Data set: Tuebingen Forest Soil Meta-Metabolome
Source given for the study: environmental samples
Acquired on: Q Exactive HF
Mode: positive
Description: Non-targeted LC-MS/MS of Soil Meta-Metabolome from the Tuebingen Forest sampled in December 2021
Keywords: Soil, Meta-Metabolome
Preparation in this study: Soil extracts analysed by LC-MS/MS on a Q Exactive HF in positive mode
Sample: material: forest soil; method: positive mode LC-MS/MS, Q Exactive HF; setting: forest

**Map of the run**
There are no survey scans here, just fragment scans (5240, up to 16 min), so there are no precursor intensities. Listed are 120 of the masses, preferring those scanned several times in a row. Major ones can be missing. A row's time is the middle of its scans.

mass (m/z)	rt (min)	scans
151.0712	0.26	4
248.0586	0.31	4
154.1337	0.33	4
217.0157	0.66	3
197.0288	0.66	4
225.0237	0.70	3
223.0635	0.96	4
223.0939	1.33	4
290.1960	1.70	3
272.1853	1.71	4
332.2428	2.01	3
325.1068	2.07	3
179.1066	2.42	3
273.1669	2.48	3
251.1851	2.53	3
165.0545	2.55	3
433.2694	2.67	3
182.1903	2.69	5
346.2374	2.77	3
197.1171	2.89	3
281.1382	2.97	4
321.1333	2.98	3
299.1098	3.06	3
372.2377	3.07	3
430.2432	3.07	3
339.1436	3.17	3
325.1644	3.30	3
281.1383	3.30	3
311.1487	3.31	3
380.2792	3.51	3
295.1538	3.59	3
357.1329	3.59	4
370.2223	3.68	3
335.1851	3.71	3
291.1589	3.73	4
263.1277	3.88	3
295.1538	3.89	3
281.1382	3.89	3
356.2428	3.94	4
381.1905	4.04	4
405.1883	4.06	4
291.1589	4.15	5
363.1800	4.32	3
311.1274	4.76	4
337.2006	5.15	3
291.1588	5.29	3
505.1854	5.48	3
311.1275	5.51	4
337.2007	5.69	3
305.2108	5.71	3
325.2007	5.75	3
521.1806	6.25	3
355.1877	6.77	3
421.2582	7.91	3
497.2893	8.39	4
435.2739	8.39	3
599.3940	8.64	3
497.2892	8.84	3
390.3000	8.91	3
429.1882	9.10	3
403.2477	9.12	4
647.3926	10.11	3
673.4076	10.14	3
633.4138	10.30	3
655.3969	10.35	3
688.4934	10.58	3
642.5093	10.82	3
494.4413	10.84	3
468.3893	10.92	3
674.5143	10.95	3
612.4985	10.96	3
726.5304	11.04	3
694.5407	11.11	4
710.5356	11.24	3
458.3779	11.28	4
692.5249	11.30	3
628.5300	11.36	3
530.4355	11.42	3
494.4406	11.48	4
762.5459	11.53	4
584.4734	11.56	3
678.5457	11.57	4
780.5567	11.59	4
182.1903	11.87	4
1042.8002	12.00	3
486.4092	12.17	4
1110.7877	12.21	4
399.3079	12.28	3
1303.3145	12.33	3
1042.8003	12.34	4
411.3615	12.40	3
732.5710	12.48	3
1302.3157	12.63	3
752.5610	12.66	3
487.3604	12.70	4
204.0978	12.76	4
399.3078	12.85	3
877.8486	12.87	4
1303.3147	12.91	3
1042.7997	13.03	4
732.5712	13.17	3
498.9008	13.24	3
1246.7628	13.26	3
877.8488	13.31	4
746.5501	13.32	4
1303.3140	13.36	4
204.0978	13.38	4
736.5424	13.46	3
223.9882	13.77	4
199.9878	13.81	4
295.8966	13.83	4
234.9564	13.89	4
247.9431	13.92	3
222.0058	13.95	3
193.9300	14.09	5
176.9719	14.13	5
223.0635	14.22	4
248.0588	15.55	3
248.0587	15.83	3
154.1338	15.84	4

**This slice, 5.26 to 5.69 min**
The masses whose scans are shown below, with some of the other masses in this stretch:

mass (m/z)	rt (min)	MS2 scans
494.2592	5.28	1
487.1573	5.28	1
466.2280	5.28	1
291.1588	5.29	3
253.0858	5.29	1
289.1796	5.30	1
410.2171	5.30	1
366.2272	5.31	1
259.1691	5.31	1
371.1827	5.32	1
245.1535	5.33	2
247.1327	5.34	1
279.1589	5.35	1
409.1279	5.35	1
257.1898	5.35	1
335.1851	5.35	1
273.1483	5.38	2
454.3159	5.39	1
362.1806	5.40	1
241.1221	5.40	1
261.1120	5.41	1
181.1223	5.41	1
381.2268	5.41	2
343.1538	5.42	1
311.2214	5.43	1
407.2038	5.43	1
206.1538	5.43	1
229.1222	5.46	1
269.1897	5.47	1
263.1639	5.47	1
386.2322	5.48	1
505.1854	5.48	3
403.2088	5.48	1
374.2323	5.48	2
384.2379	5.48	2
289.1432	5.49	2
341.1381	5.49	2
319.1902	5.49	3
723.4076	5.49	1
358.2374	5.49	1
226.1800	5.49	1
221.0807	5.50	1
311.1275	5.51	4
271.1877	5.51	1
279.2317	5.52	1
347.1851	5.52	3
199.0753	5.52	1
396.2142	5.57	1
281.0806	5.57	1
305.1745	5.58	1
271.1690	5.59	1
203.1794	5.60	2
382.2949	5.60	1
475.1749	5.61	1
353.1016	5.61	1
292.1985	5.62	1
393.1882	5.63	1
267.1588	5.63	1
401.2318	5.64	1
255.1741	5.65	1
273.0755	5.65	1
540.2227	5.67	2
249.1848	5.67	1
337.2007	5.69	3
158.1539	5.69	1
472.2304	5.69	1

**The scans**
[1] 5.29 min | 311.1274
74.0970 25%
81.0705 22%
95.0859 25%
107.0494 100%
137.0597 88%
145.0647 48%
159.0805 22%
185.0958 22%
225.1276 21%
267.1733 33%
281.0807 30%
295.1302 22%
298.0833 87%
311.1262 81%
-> Neutral losses: C3H2O3 to 225.1276. Fragments with one fitting formula: 107.0494 C7H7O+, 95.0859 C7H11+.

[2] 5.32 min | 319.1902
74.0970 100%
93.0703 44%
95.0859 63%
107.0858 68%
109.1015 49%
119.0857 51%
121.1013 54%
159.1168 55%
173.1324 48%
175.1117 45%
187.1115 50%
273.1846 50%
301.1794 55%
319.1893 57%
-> Composition C19H27O4+; not identified further. (p = 1.00).
Annotated peaks: 93.0703: C7H9+ | 95.0859: C7H11+ | 107.0858: C8H11+ | 109.1015: C8H13+ | 119.0857: C9H11+ | 175.1117: C12H15O+ (C7H12O3 lost) | 187.1115: C13H15O+ (C6H12O3 lost) | 273.1846: C18H25O2+ (CH2O2 lost) | 301.1794: C19H25O3+ (H2O lost) | 319.1893: precursor

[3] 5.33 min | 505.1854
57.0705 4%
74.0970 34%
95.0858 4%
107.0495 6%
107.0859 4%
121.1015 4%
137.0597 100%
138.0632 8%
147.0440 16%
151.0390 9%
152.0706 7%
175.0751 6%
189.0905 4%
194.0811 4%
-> Composition C29H29O8+; not identified further. This ion alone may not settle the call. (p = 0.91).
Annotated peaks: 107.0495: C7H7O+ | 137.0597: C8H9O2+ | 147.0440: C9H7O2+ | 151.0390: C8H7O3+ | 175.0751: C11H11O2+

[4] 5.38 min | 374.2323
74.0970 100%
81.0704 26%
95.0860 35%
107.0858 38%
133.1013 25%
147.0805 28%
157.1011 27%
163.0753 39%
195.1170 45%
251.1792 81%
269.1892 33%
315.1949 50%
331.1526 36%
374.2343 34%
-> Composition C22H32NO4+; not identified further. (p = 0.91).
Annotated peaks: 74.0970: C4H12N+ | 81.0704: C6H9+ | 95.0860: C7H11+ | 107.0858: C8H11+ | 163.0753: C10H11O2+ | 195.1170: C15H15+ (C7H17NO4 lost) | 251.1792: C19H23+ (C3H9NO4 lost) | 315.1949: C20H27O3+ (C2H5NO lost) | 374.2343: precursor

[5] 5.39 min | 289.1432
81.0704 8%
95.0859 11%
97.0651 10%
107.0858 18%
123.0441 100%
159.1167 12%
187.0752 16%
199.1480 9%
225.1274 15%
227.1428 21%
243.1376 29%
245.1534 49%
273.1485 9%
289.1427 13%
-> C17H21O4+; most likely C17H20O4 as [M+H]+. No structure assigned. (p = 0.82).
Annotated peaks: 81.0704: C6H9+ | 95.0859: C7H11+ (C10H10O4 lost) | 97.0651: C6H9O+ (C11H12O3 lost) | 107.0858: C8H11+ (C9H10O4 lost) | 123.0441: C7H7O2+ (C10H14O2 lost) | 187.0752: C12H11O2+ (C5H10O2 lost) | 199.1480: C15H19+ (C2H2O4 lost) | 225.1274: C16H17O+ (CH2O2 + H2O lost) | 227.1428: C16H19O+ (CH2O3 lost) | 243.1376: C16H19O2+ (CH2O2 lost) | 245.1534: C16H21O2+ (CO2 lost) | 289.1427: precursor

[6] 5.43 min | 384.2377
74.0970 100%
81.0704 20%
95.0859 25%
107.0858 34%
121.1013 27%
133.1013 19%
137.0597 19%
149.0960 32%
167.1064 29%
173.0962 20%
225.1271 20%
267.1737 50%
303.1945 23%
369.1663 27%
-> Composition C20H34NO6+; not identified further. (p = 0.98).
Annotated peaks: 81.0704: C6H9+ | 95.0859: C7H11+ | 107.0858: C8H11+ | 137.0597: C8H9O2+ | 167.1064: C10H15O2+ | 173.0962: C12H13O+ | 267.1737: C19H23O+

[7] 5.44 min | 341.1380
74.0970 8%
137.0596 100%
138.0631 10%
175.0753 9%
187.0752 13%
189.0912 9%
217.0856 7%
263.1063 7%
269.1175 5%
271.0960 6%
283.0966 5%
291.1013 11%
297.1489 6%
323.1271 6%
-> Composition C20H21O5+; not identified further. (p = 1.00).
Annotated peaks: 137.0596: C8H9O2+ | 175.0753: C11H11O2+ (C9H10O3 lost) | 187.0752: C12H11O2+ (C8H10O3 lost) | 189.0912: C12H13O2+ (C8H8O3 lost) | 217.0856: C13H13O3+ (C7H8O2 lost) | 263.1063: C18H15O2+ (C2H6O3 lost) | 269.1175: C17H17O3+ (C3H4O2 lost) | 271.0960: C16H15O4+ (C4H6O lost) | 283.0966: C17H15O4+ (C3H6O lost) | 291.1013: C19H15O3+ | 297.1489: C19H21O3+ (CO2 lost)

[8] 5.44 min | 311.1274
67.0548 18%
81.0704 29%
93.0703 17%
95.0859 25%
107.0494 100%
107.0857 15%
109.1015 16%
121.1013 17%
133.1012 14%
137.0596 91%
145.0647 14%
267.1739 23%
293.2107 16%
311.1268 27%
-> Composition C19H19O4+; not identified further. (p = 0.99).
Annotated peaks: 67.0548: C5H7+ | 81.0704: C6H9+ | 93.0703: C7H9+ | 95.0859: C7H11+ | 107.0494: C7H7O+ | 107.0857: C8H11+ | 109.1015: C8H13+ | 137.0596: C8H9O2+ (C11H10O2 lost) | 145.0647: C10H9O+ (C9H10O3 lost) | 311.1268: precursor

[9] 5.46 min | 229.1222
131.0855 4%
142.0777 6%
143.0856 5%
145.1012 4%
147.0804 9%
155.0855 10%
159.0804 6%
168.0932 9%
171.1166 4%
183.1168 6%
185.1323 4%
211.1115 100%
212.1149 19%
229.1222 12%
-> Composition C15H17O2+; not identified further. (p = 1.00).
Annotated peaks: 143.0856: C11H11+ (C4H6O2 lost) | 155.0855: C12H11+ (C3H6O2 lost) | 159.0804: C11H11O+ (C4H6O lost) | 183.1168: C14H15+ (CH2O2 lost) | 211.1115: C15H15O+ (H2O lost) | 229.1222: precursor

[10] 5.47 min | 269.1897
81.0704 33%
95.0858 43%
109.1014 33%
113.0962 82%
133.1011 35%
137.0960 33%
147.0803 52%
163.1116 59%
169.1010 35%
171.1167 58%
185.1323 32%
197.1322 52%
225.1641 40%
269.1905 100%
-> Composition C19H25O+; not identified further. (p = 1.00).
Annotated peaks: 81.0704: C6H9+ (C13H16O lost) | 95.0858: C7H11+ (C12H14O lost) | 109.1014: C8H13+ (C11H12O lost) | 113.0962: C7H13O+ (C12H12 lost) | 137.0960: C9H13O+ (C10H12 lost) | 163.1116: C11H15O+ (C8H10 lost) | 169.1010: C13H13+ (C6H12O lost) | 185.1323: C14H17+ (C5H8O lost) | 197.1322: C15H17+ (C4H8O lost) | 225.1641: C17H21+ (C2H4O lost) | 269.1905: precursor

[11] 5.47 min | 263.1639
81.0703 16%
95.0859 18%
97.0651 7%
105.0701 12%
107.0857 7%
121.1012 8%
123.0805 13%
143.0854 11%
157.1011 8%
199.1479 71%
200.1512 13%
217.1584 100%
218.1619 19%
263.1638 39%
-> C16H23O3+; most likely C16H22O3 as [M+H]+. No structure assigned. (p = 0.94).
Annotated peaks: 81.0703: C6H9+ (C10H14O3 lost) | 95.0859: C7H11+ (C9H12O3 lost) | 97.0651: C6H9O+ (C10H14O2 lost) | 105.0701: C8H9+ (C8H14O3 lost) | 107.0857: C8H11+ (C8H12O3 lost) | 123.0805: C8H11O+ (C8H12O2 lost) | 143.0854: C11H11+ (C5H12O3 lost) | 199.1479: C15H19+ (CH2O2 + H2O lost) | 217.1584: C15H21O+ (CH2O2 lost) | 263.1638: precursor

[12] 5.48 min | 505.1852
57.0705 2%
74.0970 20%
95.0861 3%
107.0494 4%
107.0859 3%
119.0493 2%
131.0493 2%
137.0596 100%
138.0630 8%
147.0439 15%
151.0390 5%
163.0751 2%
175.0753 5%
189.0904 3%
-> Composition C29H29O8+; not identified further. This ion alone may not settle the call. (p = 0.91).
Annotated peaks: 137.0596: C8H9O2+ | 147.0439: C9H7O2+ | 151.0390: C8H7O3+ | 175.0753: C11H11O2+

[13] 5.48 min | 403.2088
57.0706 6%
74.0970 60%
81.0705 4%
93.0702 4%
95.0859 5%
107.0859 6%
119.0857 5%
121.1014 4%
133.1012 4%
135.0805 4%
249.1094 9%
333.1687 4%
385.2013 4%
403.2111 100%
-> C21H32NaO6+; most likely C21H32O6 as [M+Na]+. No structure assigned.

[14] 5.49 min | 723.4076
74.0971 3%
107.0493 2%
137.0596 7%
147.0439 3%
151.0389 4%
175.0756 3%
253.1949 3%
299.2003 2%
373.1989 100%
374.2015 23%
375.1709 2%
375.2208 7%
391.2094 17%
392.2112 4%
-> Composition C40H60NaO10+; not identified further. (p = 0.97).
Annotated peaks: 137.0596: C8H9O2+ | 373.1989: C20H30NaO5+ | 391.2094: C20H32NaO6+

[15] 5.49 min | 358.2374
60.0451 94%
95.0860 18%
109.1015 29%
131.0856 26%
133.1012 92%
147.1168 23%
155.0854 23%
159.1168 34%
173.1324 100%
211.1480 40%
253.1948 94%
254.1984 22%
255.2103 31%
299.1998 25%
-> Composition C22H32NO3+; not identified further. (p = 0.99). Likely class: Prenol lipids.
Annotated peaks: 60.0451: C2H6NO+ | 95.0860: C7H11+ | 109.1015: C8H13+ | 155.0854: C12H11+ | 211.1480: C16H19+ (C6H13NO3 lost) | 253.1948: C19H25+ (C3H7NO3 lost) | 255.2103: C19H27+ (C3H5NO3 lost)

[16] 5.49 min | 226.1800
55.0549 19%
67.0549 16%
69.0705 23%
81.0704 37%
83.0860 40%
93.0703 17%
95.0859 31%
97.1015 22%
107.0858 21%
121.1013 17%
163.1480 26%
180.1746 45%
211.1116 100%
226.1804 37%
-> Composition C13H24NO2+; not identified further. (p = 1.00).
Chance of each structure: 13-amino-13-oxotridecanoic acid, NC(=O)CCCCCCCCCCCC(=O)O as [M+H-H2O]+ (in silico) (0.08) | 12-cyanododecanoic acid, N#CCCCCCCCCCCCC(=O)O as [M+H]+ (0.03) | none of these (0.89)
Annotated peaks: 55.0549: C4H7+ (C9H17NO2 lost) | 67.0549: C5H7+ (C8H17NO2 lost) | 69.0705: C5H9+ (C8H15NO2 lost) | 81.0704: C6H9+ (C7H15NO2 lost) | 83.0860: C6H11+ (C7H13NO2 lost) | 93.0703: C7H9+ (C6H15NO2 lost) | 95.0859: C7H11+ (C6H13NO2 lost) | 97.1015: C7H13+ (C6H11NO2 lost) | 107.0858: C8H11+ (C5H13NO2 lost) | 163.1480: C12H19+ (CH5NO2 lost) | 180.1746: C12H22N+ (CH2O2 lost) | 226.1804: precursor

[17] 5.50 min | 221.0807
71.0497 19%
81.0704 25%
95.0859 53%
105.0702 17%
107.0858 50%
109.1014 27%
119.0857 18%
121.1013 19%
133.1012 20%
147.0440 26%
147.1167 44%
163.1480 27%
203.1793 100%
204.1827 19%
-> Composition C12H13O4+; not identified further.

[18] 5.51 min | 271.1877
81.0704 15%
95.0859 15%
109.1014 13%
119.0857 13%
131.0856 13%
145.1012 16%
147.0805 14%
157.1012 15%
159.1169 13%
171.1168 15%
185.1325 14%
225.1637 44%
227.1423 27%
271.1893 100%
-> Composition C13H28NaO4+; not identified further. This ion alone may not settle the call.

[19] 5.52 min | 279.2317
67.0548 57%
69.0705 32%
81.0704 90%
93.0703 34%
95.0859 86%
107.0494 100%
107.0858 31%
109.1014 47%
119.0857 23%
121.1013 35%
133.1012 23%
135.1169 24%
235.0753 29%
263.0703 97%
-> Composition C18H31O2+; not identified further. (p = 1.00).
Annotated peaks: 67.0548: C5H7+ | 69.0705: C5H9+ | 81.0704: C6H9+ (C12H22O2 lost) | 93.0703: C7H9+ (C11H22O2 lost) | 95.0859: C7H11+ (C11H20O2 lost) | 107.0494: C7H7O+ (C11H24O lost) | 107.0858: C8H11+ (C10H20O2 lost) | 109.1014: C8H13+ (C10H18O2 lost) | 119.0857: C9H11+ (C9H20O2 lost)

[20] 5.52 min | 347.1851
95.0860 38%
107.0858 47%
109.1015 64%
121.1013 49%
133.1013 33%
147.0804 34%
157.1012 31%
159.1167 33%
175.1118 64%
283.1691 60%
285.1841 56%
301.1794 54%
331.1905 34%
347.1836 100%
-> Composition C20H27O5+; not identified further. (p = 1.00).
Annotated peaks: 95.0860: C7H11+ | 107.0858: C8H11+ | 109.1015: C8H13+ | 175.1118: C12H15O+ (C8H12O4 lost) | 283.1691: C19H23O2+ (CH2O2 + H2O lost) | 301.1794: C19H25O3+ (CH2O2 lost) | 347.1836: precursor

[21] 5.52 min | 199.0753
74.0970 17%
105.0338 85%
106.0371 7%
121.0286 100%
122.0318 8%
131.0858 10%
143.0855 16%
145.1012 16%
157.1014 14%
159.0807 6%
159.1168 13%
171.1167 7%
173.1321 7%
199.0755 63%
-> C13H11O2+; most likely C13H10O2 as [M+H]+. No structure assigned. (p = 0.93). Likely class: Benzene and substituted derivatives.
Chance of each structure for C13H10O2 [M+H]+: 4-Hydroxybenzophenone, O=C(c1ccccc1)c1ccc(O)cc1 (0.19) | 2-Hydroxybenzophenone, O=C(c1ccccc1)c1ccccc1O (0.11) | (3-hydroxyphenyl)-phenylmethanone, O=C(c1ccccc1)c1cccc(O)c1 (0.04) | none of these (0.66)
Annotated peaks: 105.0338: C7H5O+ (C6H6O lost) | 121.0286: C7H5O2+ (C6H6 lost) | 143.0855: C11H11+ (C2O2 lost) | 199.0755: precursor

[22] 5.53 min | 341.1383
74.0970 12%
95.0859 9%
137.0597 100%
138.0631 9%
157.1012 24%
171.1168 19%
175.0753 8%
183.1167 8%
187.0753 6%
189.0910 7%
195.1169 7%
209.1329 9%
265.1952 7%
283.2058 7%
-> Composition C20H21O5+; not identified further. (p = 1.00).
Annotated peaks: 95.0859: C7H11+ | 137.0597: C8H9O2+ | 175.0753: C11H11O2+ (C9H10O3 lost) | 183.1167: C14H15+ (C6H6O5 lost) | 187.0753: C12H11O2+ (C8H10O3 lost) | 189.0910: C12H13O2+ (C8H8O3 lost) | 195.1169: C15H15+ (C5H6O5 lost) | 209.1329: C16H17+ (C4H4O5 lost)

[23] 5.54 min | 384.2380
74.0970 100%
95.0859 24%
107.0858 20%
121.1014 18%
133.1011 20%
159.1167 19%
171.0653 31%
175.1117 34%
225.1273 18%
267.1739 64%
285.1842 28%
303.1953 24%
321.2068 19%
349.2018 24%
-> Composition C20H34NO6+; not identified further. (p = 0.98).
Annotated peaks: 95.0859: C7H11+ | 107.0858: C8H11+ | 171.0653: C8H11O4+ | 175.1117: C12H15O+ | 267.1739: C19H23O+ | 285.1842: C19H25O2+ | 303.1953: C19H27O3+ | 321.2068: C19H29O4+ (CH5NO2 lost) | 349.2018: C20H29O5+ (H2O + NH3 lost)

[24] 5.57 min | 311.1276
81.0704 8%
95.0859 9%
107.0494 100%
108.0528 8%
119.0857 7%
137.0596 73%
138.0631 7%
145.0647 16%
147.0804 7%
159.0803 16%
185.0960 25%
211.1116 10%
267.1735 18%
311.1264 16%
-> Composition C19H19O4+; not identified further. (p = 0.99).
Annotated peaks: 81.0704: C6H9+ | 95.0859: C7H11+ | 107.0494: C7H7O+ | 119.0857: C9H11+ (C10H8O4 lost) | 137.0596: C8H9O2+ (C11H10O2 lost) | 145.0647: C10H9O+ (C9H10O3 lost) | 159.0803: C11H11O+ (C8H8O3 lost) | 185.0960: C13H13O+ (C6H6O3 lost) | 211.1116: C15H15O+ (C4H4O3 lost) | 311.1264: precursor

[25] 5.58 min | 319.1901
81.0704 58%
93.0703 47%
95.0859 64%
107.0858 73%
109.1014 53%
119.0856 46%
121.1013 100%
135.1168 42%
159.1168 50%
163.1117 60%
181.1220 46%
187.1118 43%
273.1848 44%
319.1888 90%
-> Composition C19H27O4+; not identified further. (p = 1.00).
Annotated peaks: 81.0704: C6H9+ | 93.0703: C7H9+ | 95.0859: C7H11+ | 107.0858: C8H11+ | 109.1014: C8H13+ | 119.0856: C9H11+ | 163.1117: C11H15O+ (C8H12O3 lost) | 181.1220: C11H17O2+ (C8H10O2 lost) | 187.1118: C13H15O+ (C6H12O3 lost) | 273.1848: C18H25O2+ (CH2O2 lost) | 319.1888: precursor

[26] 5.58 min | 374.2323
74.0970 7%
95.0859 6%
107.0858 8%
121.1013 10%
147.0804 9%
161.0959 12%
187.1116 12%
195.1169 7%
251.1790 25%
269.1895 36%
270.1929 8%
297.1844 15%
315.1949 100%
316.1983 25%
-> Ion formula probably C22H32NO4+. (p = 0.79).
Annotated peaks: 74.0970: C4H12N+ | 95.0859: C7H11+ | 107.0858: C8H11+ | 161.0959: C11H13O+ | 187.1116: C13H15O+ (C9H17NO3 lost) | 195.1169: C15H15+ (C7H17NO4 lost) | 251.1790: C19H23+ (C3H9NO4 lost) | 269.1895: C19H25O+ (C3H7NO3 lost) | 297.1844: C20H25O2+ (C2H7NO2 lost) | 315.1949: C20H27O3+ (C2H5NO lost)

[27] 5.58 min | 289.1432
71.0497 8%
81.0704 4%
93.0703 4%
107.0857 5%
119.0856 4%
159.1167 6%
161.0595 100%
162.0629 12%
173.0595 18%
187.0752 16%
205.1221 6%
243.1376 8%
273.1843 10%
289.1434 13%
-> Composition C17H21O4+; not identified further. (p = 1.00). Likely class: Prenol lipids.
Annotated peaks: 71.0497: C4H7O+ | 107.0857: C8H11+ (C9H10O4 lost) | 161.0595: C10H9O2+ (C7H12O2 lost) | 173.0595: C11H9O2+ (C6H12O2 lost) | 187.0752: C12H11O2+ (C5H10O2 lost) | 205.1221: C13H17O2+ (C4H4O2 lost) | 243.1376: C16H19O2+ (CH2O2 lost) | 289.1434: precursor

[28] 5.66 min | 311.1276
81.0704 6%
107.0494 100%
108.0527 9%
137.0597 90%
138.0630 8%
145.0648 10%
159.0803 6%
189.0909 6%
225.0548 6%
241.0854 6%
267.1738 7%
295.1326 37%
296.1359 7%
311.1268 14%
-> Composition C19H19O4+; not identified further. (p = 0.99).
Annotated peaks: 81.0704: C6H9+ | 107.0494: C7H7O+ | 137.0597: C8H9O2+ (C11H10O2 lost) | 145.0648: C10H9O+ (C9H10O3 lost) | 159.0803: C11H11O+ (C8H8O3 lost) | 189.0909: C12H13O2+ (C7H6O2 lost) | 225.0548: C14H9O3+ (C5H10O lost) | 241.0854: C15H13O3+ (C4H6O lost) | 311.1268: precursor

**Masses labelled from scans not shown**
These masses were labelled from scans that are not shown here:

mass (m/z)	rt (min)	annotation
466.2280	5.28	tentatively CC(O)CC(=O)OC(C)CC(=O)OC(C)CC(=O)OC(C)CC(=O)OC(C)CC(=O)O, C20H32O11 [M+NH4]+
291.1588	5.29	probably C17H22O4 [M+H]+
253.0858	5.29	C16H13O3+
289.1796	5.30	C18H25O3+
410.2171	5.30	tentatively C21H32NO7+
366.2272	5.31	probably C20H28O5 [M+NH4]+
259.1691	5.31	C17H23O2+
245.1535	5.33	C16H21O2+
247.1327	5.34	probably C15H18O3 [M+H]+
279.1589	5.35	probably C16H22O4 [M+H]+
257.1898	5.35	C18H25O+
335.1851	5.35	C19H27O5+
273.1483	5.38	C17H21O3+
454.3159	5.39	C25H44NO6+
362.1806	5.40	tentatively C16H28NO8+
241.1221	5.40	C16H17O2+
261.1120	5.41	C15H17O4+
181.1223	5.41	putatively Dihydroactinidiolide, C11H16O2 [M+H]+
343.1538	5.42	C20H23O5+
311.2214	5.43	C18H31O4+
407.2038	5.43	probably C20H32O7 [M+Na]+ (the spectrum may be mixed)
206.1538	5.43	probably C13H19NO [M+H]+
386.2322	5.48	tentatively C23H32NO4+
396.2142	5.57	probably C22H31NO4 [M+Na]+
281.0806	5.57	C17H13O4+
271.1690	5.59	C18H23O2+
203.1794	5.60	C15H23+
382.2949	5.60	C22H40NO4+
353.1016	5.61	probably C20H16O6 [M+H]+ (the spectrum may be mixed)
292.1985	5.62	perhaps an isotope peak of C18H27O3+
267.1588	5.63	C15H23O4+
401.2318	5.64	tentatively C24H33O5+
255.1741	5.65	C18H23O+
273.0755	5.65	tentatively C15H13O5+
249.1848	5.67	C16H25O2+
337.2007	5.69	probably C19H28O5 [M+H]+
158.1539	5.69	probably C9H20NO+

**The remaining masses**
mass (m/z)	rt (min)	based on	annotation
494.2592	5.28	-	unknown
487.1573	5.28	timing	probably [M+K]+ of the molecule that gives 466.2280 (C20H32O11)
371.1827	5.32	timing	probably [M+Na]+ of the molecule that gives 366.2272 (C20H28O5)
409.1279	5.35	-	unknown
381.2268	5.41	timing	probably [M+H]+ of the molecule that gives 403.2088 (C21H32O6)
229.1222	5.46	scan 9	C15H17O2+
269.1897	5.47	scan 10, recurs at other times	C19H25O+ (perhaps background, or a peak's tail)
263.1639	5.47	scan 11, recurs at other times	probably C16H22O3 [M+H]+ (perhaps background, or a peak's tail)
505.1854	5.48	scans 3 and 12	probably C29H29O8+
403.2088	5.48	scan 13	probably C21H32O6 [M+Na]+
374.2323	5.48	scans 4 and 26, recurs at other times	C22H32NO4+ (perhaps background, or a peak's tail)
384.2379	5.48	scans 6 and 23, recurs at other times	C20H34NO6+ (perhaps background, or a peak's tail)
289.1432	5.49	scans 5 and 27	probably C17H20O4 [M+H]+
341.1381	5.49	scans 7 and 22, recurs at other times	C20H21O5+ (perhaps background, or a peak's tail)
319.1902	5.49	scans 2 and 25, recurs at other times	C19H27O4+ (perhaps background, or a peak's tail)
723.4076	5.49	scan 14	C40H60NaO10+
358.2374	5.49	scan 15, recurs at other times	C22H32NO3+ (perhaps background, or a peak's tail)
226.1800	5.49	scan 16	C13H24NO2+
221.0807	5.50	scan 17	probably C12H13O4+
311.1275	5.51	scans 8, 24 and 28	C19H19O4+
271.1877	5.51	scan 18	probably C13H28NaO4+
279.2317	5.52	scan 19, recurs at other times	C18H31O2+ (perhaps background, or a peak's tail)
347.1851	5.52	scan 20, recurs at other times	C20H27O5+ (perhaps background, or a peak's tail)
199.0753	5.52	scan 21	probably C13H10O2 [M+H]+
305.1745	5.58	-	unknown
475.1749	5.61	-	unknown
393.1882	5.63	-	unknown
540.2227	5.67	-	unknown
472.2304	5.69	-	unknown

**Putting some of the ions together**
- At 5.28 min, 2 masses probably come from one molecule, tentatively CC(O)CC(=O)OC(C)CC(=O)OC(C)CC(=O)OC(C)CC(=O)OC(C)CC(=O)O (C20H32O11): 466.2280 [M+NH4]+ and 487.1573 [M+K]+.
- At 5.31 min, 2 masses probably come from one molecule, C20H28O5: 366.2272 [M+NH4]+ and 371.1827 [M+Na]+.
- At 5.48 min, 2 masses probably come from one molecule, C21H32O6: 403.2088 [M+Na]+ and 381.2268 [M+H]+.